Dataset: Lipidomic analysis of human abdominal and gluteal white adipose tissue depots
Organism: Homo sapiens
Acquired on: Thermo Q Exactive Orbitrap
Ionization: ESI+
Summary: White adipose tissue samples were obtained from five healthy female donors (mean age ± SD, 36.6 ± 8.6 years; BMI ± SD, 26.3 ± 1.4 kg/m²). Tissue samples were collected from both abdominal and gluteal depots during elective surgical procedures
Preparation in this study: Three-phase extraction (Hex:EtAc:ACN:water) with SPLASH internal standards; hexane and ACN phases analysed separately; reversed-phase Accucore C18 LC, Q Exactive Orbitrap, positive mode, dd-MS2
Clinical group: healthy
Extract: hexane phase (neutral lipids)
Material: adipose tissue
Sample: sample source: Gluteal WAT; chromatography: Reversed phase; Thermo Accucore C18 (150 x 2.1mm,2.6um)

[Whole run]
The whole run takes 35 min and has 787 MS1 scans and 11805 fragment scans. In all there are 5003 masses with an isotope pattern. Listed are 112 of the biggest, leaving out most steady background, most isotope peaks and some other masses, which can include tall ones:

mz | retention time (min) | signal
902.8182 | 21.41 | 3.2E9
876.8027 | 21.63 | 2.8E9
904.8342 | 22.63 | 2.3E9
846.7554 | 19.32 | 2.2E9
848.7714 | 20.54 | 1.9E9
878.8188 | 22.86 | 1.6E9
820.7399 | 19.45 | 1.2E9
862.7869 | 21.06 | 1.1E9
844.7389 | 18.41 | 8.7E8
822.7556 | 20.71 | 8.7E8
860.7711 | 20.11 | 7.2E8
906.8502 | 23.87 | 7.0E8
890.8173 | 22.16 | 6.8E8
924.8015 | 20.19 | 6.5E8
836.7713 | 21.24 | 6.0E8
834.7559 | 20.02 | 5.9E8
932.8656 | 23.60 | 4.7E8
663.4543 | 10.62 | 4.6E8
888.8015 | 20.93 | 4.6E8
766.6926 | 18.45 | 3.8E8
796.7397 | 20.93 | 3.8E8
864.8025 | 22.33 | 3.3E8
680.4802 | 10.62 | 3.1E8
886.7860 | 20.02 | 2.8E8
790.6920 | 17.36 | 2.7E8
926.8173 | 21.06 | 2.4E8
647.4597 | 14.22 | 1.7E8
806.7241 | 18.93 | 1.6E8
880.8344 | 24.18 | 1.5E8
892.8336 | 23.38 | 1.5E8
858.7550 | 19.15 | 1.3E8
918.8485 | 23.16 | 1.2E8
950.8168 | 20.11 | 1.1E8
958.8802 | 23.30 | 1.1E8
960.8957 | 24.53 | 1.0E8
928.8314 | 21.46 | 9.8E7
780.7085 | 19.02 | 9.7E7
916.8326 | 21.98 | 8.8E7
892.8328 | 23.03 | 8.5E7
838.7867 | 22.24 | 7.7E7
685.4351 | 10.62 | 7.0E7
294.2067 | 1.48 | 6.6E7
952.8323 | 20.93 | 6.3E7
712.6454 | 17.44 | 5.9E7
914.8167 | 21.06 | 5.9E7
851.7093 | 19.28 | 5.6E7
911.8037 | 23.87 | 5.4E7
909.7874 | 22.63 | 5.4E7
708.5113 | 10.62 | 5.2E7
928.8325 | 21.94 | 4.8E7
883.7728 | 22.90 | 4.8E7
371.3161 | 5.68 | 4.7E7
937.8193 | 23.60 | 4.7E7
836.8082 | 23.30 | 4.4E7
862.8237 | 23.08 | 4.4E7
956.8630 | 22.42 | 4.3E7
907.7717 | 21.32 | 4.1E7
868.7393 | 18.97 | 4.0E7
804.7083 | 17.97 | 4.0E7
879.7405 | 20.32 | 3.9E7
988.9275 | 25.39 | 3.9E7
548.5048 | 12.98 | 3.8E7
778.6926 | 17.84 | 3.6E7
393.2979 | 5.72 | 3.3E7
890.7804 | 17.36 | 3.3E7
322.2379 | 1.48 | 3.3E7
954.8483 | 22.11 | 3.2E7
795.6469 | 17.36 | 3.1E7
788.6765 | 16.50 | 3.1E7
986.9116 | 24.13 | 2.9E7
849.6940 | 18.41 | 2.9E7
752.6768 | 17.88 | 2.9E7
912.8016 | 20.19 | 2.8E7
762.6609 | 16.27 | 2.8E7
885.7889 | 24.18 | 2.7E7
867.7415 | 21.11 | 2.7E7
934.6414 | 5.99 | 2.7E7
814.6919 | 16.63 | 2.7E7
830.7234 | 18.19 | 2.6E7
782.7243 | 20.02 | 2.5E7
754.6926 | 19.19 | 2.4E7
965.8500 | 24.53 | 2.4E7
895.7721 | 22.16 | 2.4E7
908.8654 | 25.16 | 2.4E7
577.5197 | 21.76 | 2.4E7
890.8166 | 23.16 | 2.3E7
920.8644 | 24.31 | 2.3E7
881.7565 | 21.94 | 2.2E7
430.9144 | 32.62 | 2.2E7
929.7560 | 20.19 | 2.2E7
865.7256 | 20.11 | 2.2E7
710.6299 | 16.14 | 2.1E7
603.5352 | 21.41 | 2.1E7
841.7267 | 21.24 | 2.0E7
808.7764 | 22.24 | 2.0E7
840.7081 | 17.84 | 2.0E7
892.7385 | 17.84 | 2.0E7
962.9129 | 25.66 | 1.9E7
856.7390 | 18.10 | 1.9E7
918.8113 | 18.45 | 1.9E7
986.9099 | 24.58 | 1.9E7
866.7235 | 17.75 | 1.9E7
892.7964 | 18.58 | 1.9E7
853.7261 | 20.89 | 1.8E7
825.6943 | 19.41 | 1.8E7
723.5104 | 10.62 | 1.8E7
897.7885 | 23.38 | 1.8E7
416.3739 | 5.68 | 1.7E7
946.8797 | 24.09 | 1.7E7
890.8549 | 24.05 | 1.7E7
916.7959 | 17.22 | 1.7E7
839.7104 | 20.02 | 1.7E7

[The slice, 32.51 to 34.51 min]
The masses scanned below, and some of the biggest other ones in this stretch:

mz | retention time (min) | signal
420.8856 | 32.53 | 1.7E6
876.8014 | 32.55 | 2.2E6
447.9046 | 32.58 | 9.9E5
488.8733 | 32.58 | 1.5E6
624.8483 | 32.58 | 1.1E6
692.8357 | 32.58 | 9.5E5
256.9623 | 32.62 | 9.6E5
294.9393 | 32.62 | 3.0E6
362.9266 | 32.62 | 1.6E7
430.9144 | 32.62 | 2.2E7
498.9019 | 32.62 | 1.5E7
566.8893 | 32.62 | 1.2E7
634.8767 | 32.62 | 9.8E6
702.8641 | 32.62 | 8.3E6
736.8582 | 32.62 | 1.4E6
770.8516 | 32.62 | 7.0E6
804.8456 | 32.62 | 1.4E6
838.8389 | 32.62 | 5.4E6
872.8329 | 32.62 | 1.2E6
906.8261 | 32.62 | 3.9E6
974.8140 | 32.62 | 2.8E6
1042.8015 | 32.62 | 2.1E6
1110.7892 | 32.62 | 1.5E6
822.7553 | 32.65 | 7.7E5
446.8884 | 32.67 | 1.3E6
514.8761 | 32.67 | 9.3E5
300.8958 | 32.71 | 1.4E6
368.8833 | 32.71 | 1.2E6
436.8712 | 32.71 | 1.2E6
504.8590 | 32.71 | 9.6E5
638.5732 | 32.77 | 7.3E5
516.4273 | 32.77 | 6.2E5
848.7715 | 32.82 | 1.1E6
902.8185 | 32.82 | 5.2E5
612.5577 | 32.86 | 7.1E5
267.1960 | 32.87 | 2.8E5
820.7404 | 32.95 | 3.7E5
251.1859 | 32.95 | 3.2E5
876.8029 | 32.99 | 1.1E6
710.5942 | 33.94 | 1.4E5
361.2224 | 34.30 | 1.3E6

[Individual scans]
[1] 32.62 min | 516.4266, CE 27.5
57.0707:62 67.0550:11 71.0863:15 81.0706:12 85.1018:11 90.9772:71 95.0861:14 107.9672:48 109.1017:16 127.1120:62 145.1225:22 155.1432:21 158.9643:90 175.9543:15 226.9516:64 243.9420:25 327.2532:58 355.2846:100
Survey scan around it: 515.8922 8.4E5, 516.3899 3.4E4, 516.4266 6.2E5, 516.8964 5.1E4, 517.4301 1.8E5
Likely formula C29H54O6 ([M+NH4]+, ion C29H58NO6+). Likely class: Glycerolipids.
Assigned peaks:
57.0707: C4H9+
67.0550: C5H7+
71.0863: C5H11+
81.0706: C6H9+
85.1018: C6H13+
95.0861: C7H11+
109.1017: C8H13+
127.1120: C8H15O+
145.1225: C8H17O2+
155.1432: C10H19O+
327.2532: C19H35O4+
355.2846: C21H39O4+

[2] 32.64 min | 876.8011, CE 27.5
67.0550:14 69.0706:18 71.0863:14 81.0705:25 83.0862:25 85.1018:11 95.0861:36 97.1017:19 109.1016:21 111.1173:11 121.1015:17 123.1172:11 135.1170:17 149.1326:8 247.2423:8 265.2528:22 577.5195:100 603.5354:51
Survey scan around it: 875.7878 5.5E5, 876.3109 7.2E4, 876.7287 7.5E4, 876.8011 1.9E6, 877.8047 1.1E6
Level 3: TG 52:2 | C55H102O6 | [M+NH4]+. Only the total of carbons and double bonds is known.
Assigned peaks:
67.0550: C5H7+
69.0706: C5H9+
71.0863: C5H11+
81.0705: C6H9+
83.0862: C6H11+
85.1018: C6H13+
95.0861: C7H11+
97.1017: C7H13+
109.1016: C8H13+
111.1173: C8H15+
247.2423: C18H31+
265.2528: C18H33O+
577.5195: C37H69O4+
603.5354: C39H71O4+

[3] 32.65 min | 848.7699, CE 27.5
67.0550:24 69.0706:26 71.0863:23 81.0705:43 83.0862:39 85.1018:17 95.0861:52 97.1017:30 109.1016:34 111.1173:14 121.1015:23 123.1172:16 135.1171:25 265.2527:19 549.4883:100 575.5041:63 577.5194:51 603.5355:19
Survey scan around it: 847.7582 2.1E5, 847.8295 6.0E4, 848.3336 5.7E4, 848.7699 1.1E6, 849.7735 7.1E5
triacylglycerol; TG 50:2; C53H98O6; [M+NH4]+.
Assigned peaks:
67.0550: C5H7+
69.0706: C5H9+
71.0863: C5H11+
81.0705: C6H9+
83.0862: C6H11+
85.1018: C6H13+
95.0861: C7H11+
97.1017: C7H13+
109.1016: C8H13+
111.1173: C8H15+
265.2527: C18H33O+
549.4883: C35H65O4+
575.5041: C37H67O4+
577.5194: C37H69O4+
603.5355: C39H71O4+

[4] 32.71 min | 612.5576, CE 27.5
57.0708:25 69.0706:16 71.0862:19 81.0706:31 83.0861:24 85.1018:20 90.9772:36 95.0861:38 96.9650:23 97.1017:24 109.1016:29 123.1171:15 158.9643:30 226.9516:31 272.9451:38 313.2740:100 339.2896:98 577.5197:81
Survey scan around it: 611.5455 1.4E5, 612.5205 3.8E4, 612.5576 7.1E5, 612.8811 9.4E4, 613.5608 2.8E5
[M+NH4]+ of DG 16:0_18:1, C37H70O5 (rule-based lipid annotation).
Assigned peaks:
57.0708: C4H9+
69.0706: C5H9+
71.0862: C5H11+
81.0706: C6H9+
83.0861: C6H11+
85.1018: C6H13+
95.0861: C7H11+
97.1017: C7H13+
109.1016: C8H13+
313.2740: C19H37O3+
339.2896: C21H39O3+
577.5197: C37H69O4+ (loss of H2O + NH3)

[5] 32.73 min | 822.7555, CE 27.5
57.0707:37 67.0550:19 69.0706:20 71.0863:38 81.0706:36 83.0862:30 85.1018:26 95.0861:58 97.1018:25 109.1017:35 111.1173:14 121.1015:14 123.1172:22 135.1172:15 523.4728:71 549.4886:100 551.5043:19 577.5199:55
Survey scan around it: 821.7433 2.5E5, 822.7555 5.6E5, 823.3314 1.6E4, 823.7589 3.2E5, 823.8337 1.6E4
Level 3: TG 48:1 | C51H96O6 | [M+NH4]+. Sum composition; the individual chains are not resolved.
Assigned peaks:
57.0707: C4H9+
67.0550: C5H7+
69.0706: C5H9+
71.0863: C5H11+
81.0706: C6H9+
83.0862: C6H11+
85.1018: C6H13+
95.0861: C7H11+
97.1018: C7H13+
109.1017: C8H13+
111.1173: C8H15+
523.4728: C33H63O4+
549.4886: C35H65O4+
551.5043: C35H67O4+
577.5199: C37H69O4+

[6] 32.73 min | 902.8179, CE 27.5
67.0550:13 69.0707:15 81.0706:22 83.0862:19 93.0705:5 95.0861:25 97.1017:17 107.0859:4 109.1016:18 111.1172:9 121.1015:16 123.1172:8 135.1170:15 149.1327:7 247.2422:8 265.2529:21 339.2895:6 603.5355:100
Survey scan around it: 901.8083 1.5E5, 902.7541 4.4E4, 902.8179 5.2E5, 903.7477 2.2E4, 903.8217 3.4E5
[M+NH4]+ of TG 54:3, C57H104O6 (rule-based lipid annotation).
Assigned peaks:
67.0550: C5H7+
69.0707: C5H9+
81.0706: C6H9+
83.0862: C6H11+
93.0705: C7H9+
95.0861: C7H11+
97.1017: C7H13+
107.0859: C8H11+
109.1016: C8H13+
111.1172: C8H15+
247.2422: C18H31+
265.2529: C18H33O+
339.2895: C21H39O3+
603.5355: C39H71O4+

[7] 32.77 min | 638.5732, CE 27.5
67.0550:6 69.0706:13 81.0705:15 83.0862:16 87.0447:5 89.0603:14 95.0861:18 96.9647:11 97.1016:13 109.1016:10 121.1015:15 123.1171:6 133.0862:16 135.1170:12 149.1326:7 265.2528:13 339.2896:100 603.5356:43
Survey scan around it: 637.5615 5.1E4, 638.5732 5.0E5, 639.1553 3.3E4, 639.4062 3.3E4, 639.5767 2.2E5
The fragments point to diacylglycerol: DG 18:1_18:1, C39H72O5, [M+NH4]+. Double-bond positions are not determined.
Assigned peaks:
67.0550: C5H7+
69.0706: C5H9+
81.0705: C6H9+
83.0862: C6H11+
87.0447: C4H7O2+
95.0861: C7H11+
97.1016: C7H13+
109.1016: C8H13+
265.2528: C18H33O+
339.2896: C21H39O3+
603.5356: C39H71O4+ (loss of H2O + NH3)

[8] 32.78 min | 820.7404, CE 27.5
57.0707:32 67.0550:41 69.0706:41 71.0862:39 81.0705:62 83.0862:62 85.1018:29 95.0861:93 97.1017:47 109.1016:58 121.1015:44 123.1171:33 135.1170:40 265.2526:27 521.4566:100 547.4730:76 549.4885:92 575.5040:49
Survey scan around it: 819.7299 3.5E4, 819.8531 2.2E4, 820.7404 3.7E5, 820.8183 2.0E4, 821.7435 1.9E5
Lipid: TG 48:2 (C51H94O6, [M+NH4]+).
Assigned peaks:
57.0707: C4H9+
67.0550: C5H7+
69.0706: C5H9+
71.0862: C5H11+
81.0705: C6H9+
83.0862: C6H11+
85.1018: C6H13+
95.0861: C7H11+
97.1017: C7H13+
109.1016: C8H13+
521.4566: C33H61O4+
547.4730: C35H63O4+
549.4885: C35H65O4+
575.5040: C37H67O4+

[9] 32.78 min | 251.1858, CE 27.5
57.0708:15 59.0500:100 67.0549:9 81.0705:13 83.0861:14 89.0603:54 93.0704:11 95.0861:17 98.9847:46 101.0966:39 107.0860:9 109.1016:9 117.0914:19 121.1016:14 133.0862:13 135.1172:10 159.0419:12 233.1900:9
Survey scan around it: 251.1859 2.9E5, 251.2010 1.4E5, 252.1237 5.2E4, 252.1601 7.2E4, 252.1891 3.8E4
Likely formula C12H26O5 ([M+H]+, ion C12H27O5+).
Assigned peaks:
57.0708: C4H9+
59.0500: C3H7O+
67.0549: C5H7+
81.0705: C6H9+
83.0861: C6H11+
89.0603: C4H9O2+
93.0704: C7H9+
95.0861: C7H11+
101.0966: C6H13O+
107.0860: C8H11+
109.1016: C8H13+
117.0914: C6H13O2+
133.0862: C6H13O3+

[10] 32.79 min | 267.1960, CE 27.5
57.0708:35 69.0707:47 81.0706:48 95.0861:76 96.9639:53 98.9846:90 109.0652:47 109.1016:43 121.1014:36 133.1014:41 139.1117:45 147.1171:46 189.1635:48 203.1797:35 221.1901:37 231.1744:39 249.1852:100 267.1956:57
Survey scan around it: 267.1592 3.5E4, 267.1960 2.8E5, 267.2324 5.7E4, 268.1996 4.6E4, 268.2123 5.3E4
Composition C16H27O3+; not identified further.
Assigned peaks:
57.0708: C4H9+
69.0707: C5H9+
81.0706: C6H9+
95.0861: C7H11+
109.0652: C7H9O+
109.1016: C8H13+
133.1014: C10H13+
139.1117: C9H15O+
147.1171: C11H15+
203.1797: C15H23+ (loss of CH2O2 + H2O)
221.1901: C15H25O+ (loss of CH2O2)
231.1744: C16H23O+ (loss of 2 H2O)
249.1852: C16H25O2+ (loss of H2O)
267.1956: C16H27O3+ precursor

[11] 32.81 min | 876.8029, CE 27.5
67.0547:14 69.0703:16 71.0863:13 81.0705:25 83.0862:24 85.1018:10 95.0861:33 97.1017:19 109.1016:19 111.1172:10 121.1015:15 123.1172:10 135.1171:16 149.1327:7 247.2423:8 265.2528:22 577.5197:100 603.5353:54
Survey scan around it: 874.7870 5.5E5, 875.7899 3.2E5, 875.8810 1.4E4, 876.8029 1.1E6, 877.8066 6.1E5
Level 3: TG 52:2 | C55H102O6 | [M+NH4]+.
Assigned peaks:
67.0547: C5H7+
69.0703: C5H9+
71.0863: C5H11+
81.0705: C6H9+
83.0862: C6H11+
85.1018: C6H13+
95.0861: C7H11+
97.1017: C7H13+
109.1016: C8H13+
111.1172: C8H15+
247.2423: C18H31+
265.2528: C18H33O+
577.5197: C37H69O4+
603.5353: C39H71O4+

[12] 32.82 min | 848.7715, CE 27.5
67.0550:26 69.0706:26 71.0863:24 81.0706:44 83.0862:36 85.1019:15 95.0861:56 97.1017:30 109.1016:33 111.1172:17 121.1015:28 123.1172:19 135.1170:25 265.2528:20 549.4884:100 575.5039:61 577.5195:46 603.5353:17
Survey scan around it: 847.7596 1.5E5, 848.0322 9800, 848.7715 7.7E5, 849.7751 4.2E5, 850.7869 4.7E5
[M+NH4]+ of TG 50:2, C53H98O6 (rule-based lipid annotation).
Assigned peaks:
67.0550: C5H7+
69.0706: C5H9+
71.0863: C5H11+
81.0706: C6H9+
83.0862: C6H11+
85.1019: C6H13+
95.0861: C7H11+
97.1017: C7H13+
109.1016: C8H13+
111.1172: C8H15+
265.2528: C18H33O+
549.4884: C35H65O4+
575.5039: C37H67O4+
577.5195: C37H69O4+
603.5353: C39H71O4+

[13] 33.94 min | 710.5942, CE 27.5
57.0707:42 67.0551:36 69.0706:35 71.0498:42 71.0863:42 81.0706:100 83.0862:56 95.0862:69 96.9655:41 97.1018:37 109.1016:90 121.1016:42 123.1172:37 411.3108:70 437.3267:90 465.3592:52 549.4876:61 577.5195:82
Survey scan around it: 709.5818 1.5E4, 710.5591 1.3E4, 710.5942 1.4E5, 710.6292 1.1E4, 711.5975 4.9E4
Formula only (level 4): C42H79NO7, [M+H]+.
Assigned peaks:
57.0707: C4H9+
67.0551: C5H7+
69.0706: C5H9+
71.0498: C4H7O+
71.0863: C5H11+
81.0706: C6H9+
83.0862: C6H11+
95.0862: C7H11+
97.1018: C7H13+
109.1016: C8H13+
411.3108: C24H43O5+
437.3267: C26H45O5+
465.3592: C28H49O5+
577.5195: C37H69O4+

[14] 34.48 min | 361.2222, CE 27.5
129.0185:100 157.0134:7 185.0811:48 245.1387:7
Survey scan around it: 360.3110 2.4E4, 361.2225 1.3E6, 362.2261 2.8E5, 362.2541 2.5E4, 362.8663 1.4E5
Likely Tributyl citrate, CCCCOC(=O)CC(O)(CC(=O)OCCCC)C(=O)OCCCC (C18H32O7, [M+H]+). Likely class: Carboxylic acids and derivatives.
Structure candidates for C18H32O7 [M+H]+, most likely first:
Tributyl citrate, CCCCOC(=O)CC(O)(CC(=O)OCCCC)C(=O)OCCCC (83%)
tris(2-methylpropyl) 2-hydroxypropane-1,2,3-tricarboxylate, CC(C)COC(=O)CC(O)(CC(=O)OCC(C)C)C(=O)OCC(C)C (5%)
other (12%)
Assigned peaks:
129.0185: C5H5O4+
157.0134: C6H5O5+
185.0811: C9H13O4+
245.1387: C12H21O5+ from *C(O)(CC(=O)OCCCC)C(=O)OCCCC

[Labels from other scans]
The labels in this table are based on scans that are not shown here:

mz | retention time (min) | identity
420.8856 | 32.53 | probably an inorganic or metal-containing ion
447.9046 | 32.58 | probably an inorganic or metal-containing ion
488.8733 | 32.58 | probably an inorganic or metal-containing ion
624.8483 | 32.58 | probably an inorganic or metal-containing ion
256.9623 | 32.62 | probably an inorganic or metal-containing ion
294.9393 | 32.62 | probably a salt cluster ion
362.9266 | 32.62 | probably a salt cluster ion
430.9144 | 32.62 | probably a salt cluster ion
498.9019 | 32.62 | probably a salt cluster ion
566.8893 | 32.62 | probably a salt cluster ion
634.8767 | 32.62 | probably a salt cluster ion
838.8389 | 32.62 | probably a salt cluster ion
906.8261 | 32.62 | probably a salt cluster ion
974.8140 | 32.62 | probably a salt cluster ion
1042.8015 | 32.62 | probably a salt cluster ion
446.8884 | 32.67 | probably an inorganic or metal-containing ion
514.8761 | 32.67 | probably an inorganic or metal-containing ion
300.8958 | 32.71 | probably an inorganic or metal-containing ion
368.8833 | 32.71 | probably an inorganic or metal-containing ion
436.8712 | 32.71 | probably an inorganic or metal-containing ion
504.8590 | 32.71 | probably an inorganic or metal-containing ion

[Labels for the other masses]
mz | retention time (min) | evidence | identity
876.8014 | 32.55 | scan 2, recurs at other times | TG 52:2, C55H102O6 [M+NH4]+ (perhaps background, or a peak's tail)
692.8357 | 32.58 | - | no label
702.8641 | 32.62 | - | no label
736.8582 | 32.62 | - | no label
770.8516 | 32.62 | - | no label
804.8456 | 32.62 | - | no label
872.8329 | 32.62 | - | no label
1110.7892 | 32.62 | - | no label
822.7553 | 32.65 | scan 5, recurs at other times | TG 48:1, C51H96O6 [M+NH4]+ (perhaps background, or a peak's tail)
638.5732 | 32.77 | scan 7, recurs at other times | DG 18:1_18:1, C39H72O5 [M+NH4]+ (perhaps background, or a peak's tail)
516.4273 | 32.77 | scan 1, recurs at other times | probably C29H54O6 [M+NH4]+ (perhaps background, or a peak's tail)
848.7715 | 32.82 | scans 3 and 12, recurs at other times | TG 50:2, C53H98O6 [M+NH4]+ (perhaps background, or a peak's tail)
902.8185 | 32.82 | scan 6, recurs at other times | TG 54:3, C57H104O6 [M+NH4]+ (perhaps background, or a peak's tail)
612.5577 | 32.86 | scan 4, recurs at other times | DG 16:0_18:1, C37H70O5 [M+NH4]+ (perhaps background, or a peak's tail)
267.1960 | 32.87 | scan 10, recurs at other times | C16H27O3+ (perhaps background, or a peak's tail)
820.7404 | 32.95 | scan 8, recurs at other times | TG 48:2, C51H94O6 [M+NH4]+ (perhaps background, or a peak's tail)
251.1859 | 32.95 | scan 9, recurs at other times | probably C12H26O5 [M+H]+ (perhaps background, or a peak's tail)
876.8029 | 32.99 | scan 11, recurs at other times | TG 52:2, C55H102O6 [M+NH4]+ (perhaps background, or a peak's tail)
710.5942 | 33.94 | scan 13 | probably C42H79NO7 [M+H]+
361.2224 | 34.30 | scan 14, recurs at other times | likely Tributyl citrate, C18H32O7 [M+H]+, usually a lab contaminant (perhaps background, or a peak's tail)